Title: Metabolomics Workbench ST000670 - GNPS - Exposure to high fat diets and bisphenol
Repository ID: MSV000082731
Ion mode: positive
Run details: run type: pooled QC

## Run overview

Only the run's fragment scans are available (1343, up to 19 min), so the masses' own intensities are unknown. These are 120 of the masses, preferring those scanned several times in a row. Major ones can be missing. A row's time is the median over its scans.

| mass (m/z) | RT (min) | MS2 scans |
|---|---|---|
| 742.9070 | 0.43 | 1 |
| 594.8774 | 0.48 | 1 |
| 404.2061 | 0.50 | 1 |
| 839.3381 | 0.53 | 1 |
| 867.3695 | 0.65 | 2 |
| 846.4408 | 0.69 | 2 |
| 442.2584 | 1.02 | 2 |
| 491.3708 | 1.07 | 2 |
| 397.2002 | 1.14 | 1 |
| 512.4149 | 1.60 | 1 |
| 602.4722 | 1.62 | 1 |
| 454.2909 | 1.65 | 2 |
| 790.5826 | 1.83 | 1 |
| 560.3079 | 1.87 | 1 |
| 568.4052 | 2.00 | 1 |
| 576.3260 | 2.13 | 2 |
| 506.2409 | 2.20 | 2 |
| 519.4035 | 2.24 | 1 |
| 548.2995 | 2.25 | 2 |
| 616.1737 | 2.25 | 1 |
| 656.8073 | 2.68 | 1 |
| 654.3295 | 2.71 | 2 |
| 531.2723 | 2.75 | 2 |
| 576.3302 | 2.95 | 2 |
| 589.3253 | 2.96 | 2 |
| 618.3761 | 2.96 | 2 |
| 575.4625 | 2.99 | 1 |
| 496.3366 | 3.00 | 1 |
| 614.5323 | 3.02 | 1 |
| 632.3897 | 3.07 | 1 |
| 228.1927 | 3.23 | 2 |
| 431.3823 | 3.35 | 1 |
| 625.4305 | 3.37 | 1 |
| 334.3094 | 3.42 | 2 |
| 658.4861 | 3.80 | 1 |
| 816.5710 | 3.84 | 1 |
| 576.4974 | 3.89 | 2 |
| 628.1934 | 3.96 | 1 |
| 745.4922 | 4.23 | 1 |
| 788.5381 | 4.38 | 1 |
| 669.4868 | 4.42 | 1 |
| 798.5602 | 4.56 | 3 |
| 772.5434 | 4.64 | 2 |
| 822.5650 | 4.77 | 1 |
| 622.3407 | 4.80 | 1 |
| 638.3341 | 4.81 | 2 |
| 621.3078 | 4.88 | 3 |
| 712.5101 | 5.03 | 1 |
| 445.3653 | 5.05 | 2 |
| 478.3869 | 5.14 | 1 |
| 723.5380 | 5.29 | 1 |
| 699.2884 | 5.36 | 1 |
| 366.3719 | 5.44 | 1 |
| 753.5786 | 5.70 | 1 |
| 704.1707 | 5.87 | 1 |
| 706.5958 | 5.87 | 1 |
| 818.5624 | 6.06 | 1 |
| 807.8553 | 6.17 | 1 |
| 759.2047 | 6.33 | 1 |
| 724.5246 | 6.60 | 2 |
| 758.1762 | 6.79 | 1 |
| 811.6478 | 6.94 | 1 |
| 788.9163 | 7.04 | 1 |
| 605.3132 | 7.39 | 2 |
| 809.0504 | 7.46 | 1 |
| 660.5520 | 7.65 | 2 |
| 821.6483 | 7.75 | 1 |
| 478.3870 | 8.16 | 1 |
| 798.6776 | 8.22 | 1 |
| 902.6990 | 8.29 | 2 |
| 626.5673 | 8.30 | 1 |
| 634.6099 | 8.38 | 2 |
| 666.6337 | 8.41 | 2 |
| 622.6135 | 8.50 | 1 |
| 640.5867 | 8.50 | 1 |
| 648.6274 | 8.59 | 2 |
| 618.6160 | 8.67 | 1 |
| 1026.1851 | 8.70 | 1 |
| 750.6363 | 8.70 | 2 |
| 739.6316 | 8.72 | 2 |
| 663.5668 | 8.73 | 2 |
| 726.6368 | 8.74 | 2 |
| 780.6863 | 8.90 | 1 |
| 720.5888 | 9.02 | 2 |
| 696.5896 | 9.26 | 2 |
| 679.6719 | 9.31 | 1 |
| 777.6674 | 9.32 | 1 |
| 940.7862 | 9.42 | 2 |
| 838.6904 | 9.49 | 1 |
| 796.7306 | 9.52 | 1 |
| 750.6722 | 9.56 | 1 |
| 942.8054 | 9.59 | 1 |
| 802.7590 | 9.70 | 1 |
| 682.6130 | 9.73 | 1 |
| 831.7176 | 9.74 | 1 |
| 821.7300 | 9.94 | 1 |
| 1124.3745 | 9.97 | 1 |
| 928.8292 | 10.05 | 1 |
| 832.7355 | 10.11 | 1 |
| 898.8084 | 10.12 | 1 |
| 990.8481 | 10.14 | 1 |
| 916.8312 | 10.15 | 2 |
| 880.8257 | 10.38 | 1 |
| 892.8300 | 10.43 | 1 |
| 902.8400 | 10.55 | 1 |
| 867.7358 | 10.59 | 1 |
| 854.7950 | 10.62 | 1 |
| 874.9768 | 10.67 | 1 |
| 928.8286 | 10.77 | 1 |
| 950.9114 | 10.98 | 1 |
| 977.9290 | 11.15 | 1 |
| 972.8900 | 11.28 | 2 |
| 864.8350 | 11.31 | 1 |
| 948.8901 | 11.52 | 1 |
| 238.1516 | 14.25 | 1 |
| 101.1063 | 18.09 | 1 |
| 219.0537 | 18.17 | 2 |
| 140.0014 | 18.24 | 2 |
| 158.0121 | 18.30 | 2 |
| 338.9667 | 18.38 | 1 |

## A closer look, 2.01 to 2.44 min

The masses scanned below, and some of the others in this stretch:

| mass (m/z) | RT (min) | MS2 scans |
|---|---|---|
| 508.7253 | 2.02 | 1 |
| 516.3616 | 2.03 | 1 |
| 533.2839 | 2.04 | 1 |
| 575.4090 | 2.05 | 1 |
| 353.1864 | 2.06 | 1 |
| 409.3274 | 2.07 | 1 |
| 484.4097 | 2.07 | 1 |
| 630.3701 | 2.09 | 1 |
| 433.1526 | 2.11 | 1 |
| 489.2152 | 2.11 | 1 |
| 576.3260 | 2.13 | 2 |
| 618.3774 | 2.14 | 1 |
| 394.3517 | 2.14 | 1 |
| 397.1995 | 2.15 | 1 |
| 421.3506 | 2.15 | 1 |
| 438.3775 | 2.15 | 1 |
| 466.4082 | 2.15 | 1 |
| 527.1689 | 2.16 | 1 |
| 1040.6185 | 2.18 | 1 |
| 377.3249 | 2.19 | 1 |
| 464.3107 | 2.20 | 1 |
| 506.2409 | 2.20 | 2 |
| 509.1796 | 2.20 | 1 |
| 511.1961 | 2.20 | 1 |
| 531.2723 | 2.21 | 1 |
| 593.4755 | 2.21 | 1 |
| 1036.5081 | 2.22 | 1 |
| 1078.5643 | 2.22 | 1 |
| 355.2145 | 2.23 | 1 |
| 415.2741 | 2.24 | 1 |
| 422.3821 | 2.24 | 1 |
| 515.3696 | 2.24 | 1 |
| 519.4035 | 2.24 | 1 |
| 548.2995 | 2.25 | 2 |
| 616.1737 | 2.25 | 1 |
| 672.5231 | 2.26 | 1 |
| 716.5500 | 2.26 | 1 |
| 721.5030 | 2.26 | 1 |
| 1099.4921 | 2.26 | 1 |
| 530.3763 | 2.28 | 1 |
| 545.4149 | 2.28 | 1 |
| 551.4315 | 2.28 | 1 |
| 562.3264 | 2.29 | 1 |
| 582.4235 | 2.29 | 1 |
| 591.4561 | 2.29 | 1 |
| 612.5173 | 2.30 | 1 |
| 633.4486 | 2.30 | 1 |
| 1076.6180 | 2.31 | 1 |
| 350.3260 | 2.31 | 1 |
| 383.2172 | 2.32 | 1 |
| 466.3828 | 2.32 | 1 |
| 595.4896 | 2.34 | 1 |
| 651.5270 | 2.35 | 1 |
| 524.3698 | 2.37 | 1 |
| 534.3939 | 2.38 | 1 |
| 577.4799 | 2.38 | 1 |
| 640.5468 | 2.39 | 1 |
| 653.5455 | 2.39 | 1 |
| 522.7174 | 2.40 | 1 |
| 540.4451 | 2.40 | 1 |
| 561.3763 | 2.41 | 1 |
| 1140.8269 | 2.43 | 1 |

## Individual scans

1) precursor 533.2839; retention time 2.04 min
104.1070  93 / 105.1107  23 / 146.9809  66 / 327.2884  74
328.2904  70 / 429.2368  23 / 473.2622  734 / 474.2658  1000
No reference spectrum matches. No confident formula. Losses from the precursor: C2H4O2 to 473.2622. Low-mass fragments fit 104.1070 C5H14NO+.

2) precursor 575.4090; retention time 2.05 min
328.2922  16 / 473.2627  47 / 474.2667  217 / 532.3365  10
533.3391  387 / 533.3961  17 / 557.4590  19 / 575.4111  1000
Ion formula probably C29H60NaO9+. This ion alone may not settle the call.

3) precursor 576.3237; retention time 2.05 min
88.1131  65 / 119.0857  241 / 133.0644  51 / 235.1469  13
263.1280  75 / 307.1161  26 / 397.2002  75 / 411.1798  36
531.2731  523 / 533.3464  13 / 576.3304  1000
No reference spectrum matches. No confident formula. Low-mass fragments fit 119.0857 C9H11+, 88.1131 C5H14N+.

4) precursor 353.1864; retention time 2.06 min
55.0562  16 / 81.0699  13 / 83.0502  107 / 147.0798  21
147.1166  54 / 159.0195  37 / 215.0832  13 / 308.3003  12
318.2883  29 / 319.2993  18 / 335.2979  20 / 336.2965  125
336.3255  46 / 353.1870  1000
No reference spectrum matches. No confident formula. Low-mass fragments fit 147.1166 C11H15+, 81.0699 C6H9+.

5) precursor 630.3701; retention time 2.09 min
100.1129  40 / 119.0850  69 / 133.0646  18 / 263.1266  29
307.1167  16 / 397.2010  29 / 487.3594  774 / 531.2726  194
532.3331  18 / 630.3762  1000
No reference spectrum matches. No confident formula. Low-mass fragments fit 119.0850 C9H11+, 100.1129 C6H14N+.

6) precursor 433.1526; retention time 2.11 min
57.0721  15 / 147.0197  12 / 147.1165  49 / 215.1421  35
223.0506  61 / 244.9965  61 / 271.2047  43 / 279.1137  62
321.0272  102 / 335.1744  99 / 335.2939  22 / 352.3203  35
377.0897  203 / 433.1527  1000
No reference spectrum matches. Ranked ion formulas (unconfirmed): C20H25N4O5S+ 0.15. Losses from the precursor: C4H8 to 377.0897. Low-mass fragments fit 147.1165 C11H15+.

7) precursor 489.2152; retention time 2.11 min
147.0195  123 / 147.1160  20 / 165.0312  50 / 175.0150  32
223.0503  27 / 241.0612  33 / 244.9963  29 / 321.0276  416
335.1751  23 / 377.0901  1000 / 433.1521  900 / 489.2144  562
Ion formula probably C23H39O7P2+. This ion alone may not settle the call. Estimated probability 0.80.
Annotated peaks: 489.2144: precursor; 433.1521: C19H31O7P2+ (loss of C4H8); 377.0901: C15H23O7P2+; 321.0276: C11H15O7P2+; 165.0312: C5H10O4P+; 147.0195: C5H8O3P+

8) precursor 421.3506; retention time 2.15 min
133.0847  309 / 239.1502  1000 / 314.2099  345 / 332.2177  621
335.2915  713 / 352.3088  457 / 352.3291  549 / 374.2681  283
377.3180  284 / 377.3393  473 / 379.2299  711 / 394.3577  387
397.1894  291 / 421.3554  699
Ion formula probably C23H49O6+. This scan alone may not settle the call.

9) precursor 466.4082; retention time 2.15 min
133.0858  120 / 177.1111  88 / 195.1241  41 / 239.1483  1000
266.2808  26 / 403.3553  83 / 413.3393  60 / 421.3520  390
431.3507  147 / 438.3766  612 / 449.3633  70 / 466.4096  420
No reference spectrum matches. No confident formula. Losses from the precursor: C2H4 to 438.3766, C2H7N to 421.3520.

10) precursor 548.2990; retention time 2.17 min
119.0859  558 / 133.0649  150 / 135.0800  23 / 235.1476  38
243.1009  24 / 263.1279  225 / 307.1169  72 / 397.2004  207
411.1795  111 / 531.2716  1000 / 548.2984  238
Ion C33H42NO6+, likely [M+NH4]+ of C33H38O6; structure open. Estimated probability 0.90.
Annotated peaks: 548.2984: precursor; 531.2716: C33H39O6+ (loss of NH3); 411.1795: C24H27O6+; 397.2004: C24H29O5+; 307.1169: C16H19O6+; 263.1279: C15H19O4+; 133.0649: C9H9O+; 119.0859: C9H11+

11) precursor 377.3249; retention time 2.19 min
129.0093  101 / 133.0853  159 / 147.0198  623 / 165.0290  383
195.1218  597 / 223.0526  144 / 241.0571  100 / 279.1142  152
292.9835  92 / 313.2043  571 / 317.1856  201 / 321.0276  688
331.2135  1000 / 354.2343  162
Ion C21H45O5+, likely [M+H]+ of C21H44O5; structure open.

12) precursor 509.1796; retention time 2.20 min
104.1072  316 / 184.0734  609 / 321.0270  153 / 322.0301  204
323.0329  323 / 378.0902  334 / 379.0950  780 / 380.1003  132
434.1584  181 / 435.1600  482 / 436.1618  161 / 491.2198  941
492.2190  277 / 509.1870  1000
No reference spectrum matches. No confident formula. Low-mass fragments fit 104.1072 C5H14NO+. Often a marker: 104.1072 (choline); isomers are possible.

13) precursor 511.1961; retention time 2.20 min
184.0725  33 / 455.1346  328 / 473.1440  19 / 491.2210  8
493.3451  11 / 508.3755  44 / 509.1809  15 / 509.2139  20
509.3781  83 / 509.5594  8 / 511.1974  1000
Ion C23H38NaO7P2+, likely [M+Na]+ of C23H38O7P2; structure open. This ion alone may not settle the call. Estimated probability 0.74.
Annotated peaks: 511.1974: precursor; 455.1346: C19H30NaO7P2+ (loss of C4H8)

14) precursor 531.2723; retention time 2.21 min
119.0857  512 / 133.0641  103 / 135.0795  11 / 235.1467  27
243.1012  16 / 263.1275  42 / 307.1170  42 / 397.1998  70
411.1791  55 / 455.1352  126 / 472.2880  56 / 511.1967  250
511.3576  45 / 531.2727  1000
Comes out with scan 10, and together they fit one molecule, C33H38O6, as [M+NH4]+ there and [M+H]+ here. That would make the ion C33H39O6+.
Annotated peaks: 531.2727: precursor; 411.1791: C24H27O6+; 397.1998: C24H29O5+; 307.1170: C16H19O6+; 263.1275: C15H19O4+; 235.1467: C18H19+; 133.0641: C9H9O+; 119.0857: C9H11+

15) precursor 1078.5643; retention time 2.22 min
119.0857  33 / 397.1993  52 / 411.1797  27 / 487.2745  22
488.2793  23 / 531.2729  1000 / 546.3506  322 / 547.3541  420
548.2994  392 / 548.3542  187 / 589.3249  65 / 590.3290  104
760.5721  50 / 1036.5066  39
Appears at about the same time as scan 10, and the two masses fit one molecule, C33H38O6, as [M+NH4]+ there and [2M+NH4]+ here. The ion is then C66H80NO12+.

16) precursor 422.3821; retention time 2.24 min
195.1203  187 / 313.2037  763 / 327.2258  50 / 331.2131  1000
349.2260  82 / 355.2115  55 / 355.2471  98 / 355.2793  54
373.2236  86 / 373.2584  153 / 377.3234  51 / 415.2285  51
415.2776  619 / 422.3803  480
Ion formula probably C23H52NO5+. This spectrum alone may not be enough to confirm it. Much of the strong signal is not assigned to this ion.

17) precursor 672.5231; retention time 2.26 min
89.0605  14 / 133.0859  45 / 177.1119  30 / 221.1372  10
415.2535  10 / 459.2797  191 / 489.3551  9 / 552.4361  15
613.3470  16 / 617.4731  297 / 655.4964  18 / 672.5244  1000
Ion C34H74NO11+, likely [M+NH4]+ of C34H70O11; structure open.

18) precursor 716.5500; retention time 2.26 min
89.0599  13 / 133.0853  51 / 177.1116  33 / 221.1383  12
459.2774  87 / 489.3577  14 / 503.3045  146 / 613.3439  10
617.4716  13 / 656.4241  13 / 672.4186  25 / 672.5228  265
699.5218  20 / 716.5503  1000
Ion formula probably C36H78NO12+. Estimated probability 0.61.
Annotated peaks: 716.5503: precursor; 699.5218: C36H75O12+ (loss of NH3); 503.3045: C22H47O12+; 459.2774: C20H43O11+; 221.1383: C10H21O5+; 177.1116: C8H17O4+; 133.0853: C6H13O3+; 89.0599: C4H9O2+

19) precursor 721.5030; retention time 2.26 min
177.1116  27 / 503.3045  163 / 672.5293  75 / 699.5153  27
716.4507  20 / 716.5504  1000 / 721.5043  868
Ion formula probably C36H74NaO12+. This ion alone may not settle the call.

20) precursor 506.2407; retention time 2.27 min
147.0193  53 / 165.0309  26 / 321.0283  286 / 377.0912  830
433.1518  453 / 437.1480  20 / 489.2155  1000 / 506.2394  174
Comes out with scan 13, and together they fit one molecule, C23H38O7P2, as [M+Na]+ there and [M+NH4]+ here. So this ion is probably C23H42NO7P2+.
Possible structures for C23H38O7P2 [M+NH4]+ (probability): CC(C)(C)c1cc(C(C)(C)C)c(OP2OCC3(CO2)COP(=O)(O)OC3)c(C(C)(C)C)c1 (in silico), p=18%; none of these, p=82%
Annotated peaks: 506.2394: precursor; 489.2155: C23H39O7P2+ (loss of NH3); 433.1518: C19H31O7P2+ (loss of C4H11N); 377.0912: C15H23O7P2+; 321.0283: C11H15O7P2+

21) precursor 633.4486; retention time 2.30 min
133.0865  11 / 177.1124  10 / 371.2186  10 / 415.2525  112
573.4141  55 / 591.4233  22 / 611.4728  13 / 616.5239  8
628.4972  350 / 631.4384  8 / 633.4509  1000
Ion formula probably C32H66NaO10+. This ion alone may not settle the call.

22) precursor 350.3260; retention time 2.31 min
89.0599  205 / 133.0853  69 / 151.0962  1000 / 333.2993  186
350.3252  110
[M+NH4]+ of C19H40O4; a weak lead is 2-[2-(2-tridecoxyethoxy)ethoxy]ethanol, CCCCCCCCCCCCCOCCOCCOCCO or something close to it. Estimated probability 0.51.
Annotated peaks: 350.3252: precursor; 333.2993: C19H41O4+ (loss of NH3); 151.0962: C6H15O4+

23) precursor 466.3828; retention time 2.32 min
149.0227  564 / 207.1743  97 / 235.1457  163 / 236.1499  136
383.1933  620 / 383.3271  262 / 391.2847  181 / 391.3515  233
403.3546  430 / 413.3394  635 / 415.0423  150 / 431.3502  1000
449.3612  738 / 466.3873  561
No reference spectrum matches. No confident formula. Losses from the precursor: C2H5NO2 to 391.3515.

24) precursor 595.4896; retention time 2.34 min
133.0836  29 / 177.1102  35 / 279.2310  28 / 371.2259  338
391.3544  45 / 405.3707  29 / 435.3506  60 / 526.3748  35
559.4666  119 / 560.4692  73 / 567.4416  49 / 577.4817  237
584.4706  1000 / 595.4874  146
Ion formula probably C36H67O6+. This scan alone may not settle the call. Much of the strong signal is not assigned to this ion.

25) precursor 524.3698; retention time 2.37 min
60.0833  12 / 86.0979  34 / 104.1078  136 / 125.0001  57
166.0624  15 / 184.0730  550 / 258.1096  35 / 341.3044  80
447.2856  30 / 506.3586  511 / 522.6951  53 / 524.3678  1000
LPC 18:0, C26H54NO7P, [M+H]+; lysophosphatidylcholine by its class-specific fragments.
Annotated peaks: 524.3678: precursor; 506.3586: C26H53NO6P+ (loss of H2O); 447.2856: C23H44O6P+; 341.3044: C21H41O3+; 258.1096: C8H21NO6P+; 184.0730: C5H15NO4P+; 125.0001: C2H6O4P+; 104.1078: C5H14NO+

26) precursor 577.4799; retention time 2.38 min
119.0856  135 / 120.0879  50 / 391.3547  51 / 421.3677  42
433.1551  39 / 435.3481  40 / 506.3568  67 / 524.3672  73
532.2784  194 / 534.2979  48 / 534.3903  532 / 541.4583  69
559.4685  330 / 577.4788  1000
Ion formula probably C36H65O5+.

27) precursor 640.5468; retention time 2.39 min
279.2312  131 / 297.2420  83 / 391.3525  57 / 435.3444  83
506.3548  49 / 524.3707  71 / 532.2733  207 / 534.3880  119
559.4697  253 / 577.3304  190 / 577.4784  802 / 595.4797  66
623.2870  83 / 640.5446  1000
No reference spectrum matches. Ranked ion formulas (unconfirmed): C38H74NO6+ 0.32.

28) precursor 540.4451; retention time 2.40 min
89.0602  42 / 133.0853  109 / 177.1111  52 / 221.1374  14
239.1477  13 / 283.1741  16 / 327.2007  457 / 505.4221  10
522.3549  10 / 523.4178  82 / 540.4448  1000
Ion C28H62NO8+, likely [M+NH4]+ of C28H58O8; structure open. Estimated probability 0.87.
Possible structures for C28H58O8 [M+NH4]+ (probability): CCCCCCCCCCCCCCOCCOCCOCCOCCOCCOCCOCCO, p=26%; CCCCCCCCCCCCC(C)OCCOCCOCCOCCOCCOCCOCCO (in silico), p=6%; none of these, p=68%
Annotated peaks: 540.4448: precursor; 523.4178: C28H59O8+ (loss of NH3); 327.2007: C14H31O8+

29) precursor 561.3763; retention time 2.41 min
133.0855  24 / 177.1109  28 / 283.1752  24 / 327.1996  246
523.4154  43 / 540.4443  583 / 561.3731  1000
Comes out with scan 28, and together they fit one molecule, C28H58O8, as [M+NH4]+ there and [M+K]+ here. So this ion is probably C28H58KO8+.

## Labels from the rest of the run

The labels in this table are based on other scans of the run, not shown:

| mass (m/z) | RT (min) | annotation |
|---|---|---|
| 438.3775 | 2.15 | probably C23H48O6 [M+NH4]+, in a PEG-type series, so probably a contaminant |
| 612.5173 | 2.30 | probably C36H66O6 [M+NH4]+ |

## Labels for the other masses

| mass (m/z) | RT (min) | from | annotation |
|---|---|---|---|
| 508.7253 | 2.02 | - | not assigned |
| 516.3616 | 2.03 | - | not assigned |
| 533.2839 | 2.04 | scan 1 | not assigned |
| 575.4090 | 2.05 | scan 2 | tentatively C29H60NaO9+ |
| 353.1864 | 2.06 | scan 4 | not assigned |
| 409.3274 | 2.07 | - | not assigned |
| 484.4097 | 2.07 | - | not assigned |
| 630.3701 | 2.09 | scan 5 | not assigned |
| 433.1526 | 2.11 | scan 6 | not assigned |
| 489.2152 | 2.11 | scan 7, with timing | probably [M+H]+ of the molecule that gives 506.2409 (C23H38O7P2) |
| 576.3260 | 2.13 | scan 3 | not assigned |
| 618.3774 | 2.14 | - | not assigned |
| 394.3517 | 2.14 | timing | probably [M+NH4]+ of the molecule that gives 377.3249 (C21H44O5) |
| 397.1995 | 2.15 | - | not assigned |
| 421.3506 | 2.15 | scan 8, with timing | probably [M+H]+ of the molecule that gives 438.3775 (C23H48O6), in a PEG-type series, so probably a contaminant |
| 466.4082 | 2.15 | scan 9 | not assigned |
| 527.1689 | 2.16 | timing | probably [M+K]+ of the molecule that gives 506.2409 (C23H38O7P2) |
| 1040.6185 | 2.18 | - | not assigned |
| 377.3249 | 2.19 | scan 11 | probably C21H44O5 [M+H]+ |
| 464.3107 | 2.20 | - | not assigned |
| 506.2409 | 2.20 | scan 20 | probably C23H38O7P2 [M+NH4]+ |
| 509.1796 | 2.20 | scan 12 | not assigned |
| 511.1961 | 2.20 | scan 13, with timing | probably [M+Na]+ of the molecule that gives 506.2409 (C23H38O7P2) |
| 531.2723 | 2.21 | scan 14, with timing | probably [M+H]+ of the molecule that gives 548.2995 (C33H38O6) |
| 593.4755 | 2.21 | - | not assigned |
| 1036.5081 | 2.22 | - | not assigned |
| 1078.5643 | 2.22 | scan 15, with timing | probably [2M+NH4]+ of the molecule that gives 548.2995 (C33H38O6) |
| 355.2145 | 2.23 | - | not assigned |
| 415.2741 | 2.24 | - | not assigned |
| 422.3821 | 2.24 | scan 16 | tentatively C23H52NO5+ (the spectrum may be mixed) |
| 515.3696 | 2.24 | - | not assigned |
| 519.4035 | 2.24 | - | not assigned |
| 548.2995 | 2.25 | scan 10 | probably C33H38O6 [M+NH4]+ |
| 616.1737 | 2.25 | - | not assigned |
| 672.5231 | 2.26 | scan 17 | probably C34H70O11 [M+NH4]+ |
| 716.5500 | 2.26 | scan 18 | tentatively C36H78NO12+ |
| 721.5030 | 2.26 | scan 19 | tentatively C36H74NaO12+ |
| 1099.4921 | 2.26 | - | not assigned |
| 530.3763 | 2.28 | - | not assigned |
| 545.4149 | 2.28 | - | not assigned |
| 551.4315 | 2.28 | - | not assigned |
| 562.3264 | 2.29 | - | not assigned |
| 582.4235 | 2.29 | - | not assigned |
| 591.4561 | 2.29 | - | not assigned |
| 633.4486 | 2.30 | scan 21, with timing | tentatively C32H66NaO10+, though it may just be [M+K]+ of the molecule that gives 612.5173 (C36H66O6) |
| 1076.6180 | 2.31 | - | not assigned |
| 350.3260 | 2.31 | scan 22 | tentatively 2-[2-(2-tridecoxyethoxy)ethoxy]ethanol or an isomer, C19H40O4 [M+NH4]+, usually a lab contaminant |
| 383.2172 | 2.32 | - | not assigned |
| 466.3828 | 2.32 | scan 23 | not assigned |
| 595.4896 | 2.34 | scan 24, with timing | probably [M+H]+ of the molecule that gives 612.5173 (C36H66O6) |
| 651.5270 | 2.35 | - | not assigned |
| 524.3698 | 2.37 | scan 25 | LPC 18:0, C26H54NO7P [M+H]+ |
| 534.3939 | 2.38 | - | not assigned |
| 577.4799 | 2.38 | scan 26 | tentatively C36H65O5+ |
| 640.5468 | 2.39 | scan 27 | not assigned |
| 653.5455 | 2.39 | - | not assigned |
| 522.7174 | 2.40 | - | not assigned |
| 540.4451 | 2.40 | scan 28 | probably C28H58O8 [M+NH4]+ |
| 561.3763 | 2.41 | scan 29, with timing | probably [M+K]+ of the molecule that gives 540.4451 (C28H58O8) |
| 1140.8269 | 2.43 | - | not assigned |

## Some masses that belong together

- At 2.15 min, 2 masses probably come from one molecule, C23H48O6, in a PEG-type series, so probably a contaminant: 438.3775 [M+NH4]+ and 421.3506 [M+H]+.
- At 2.19 min, 2 masses probably come from one molecule, C21H44O5: 377.3249 [M+H]+ and 394.3517 [M+NH4]+.
- At 2.20 min, 4 masses probably come from one molecule, C23H38O7P2: 506.2409 [M+NH4]+, 489.2152 [M+H]+, 511.1961 [M+Na]+ and 527.1689 [M+K]+.
- At 2.25 min, 3 masses probably come from one molecule, C33H38O6: 548.2995 [M+NH4]+, 531.2723 [M+H]+ and 1078.5643 [2M+NH4]+.
- At 2.30 min, 2 masses probably come from one molecule, C36H66O6: 612.5173 [M+NH4]+ and 595.4896 [M+H]+.
- At 2.40 min, 2 masses probably come from one molecule, C28H58O8: 540.4451 [M+NH4]+ and 561.3763 [M+K]+.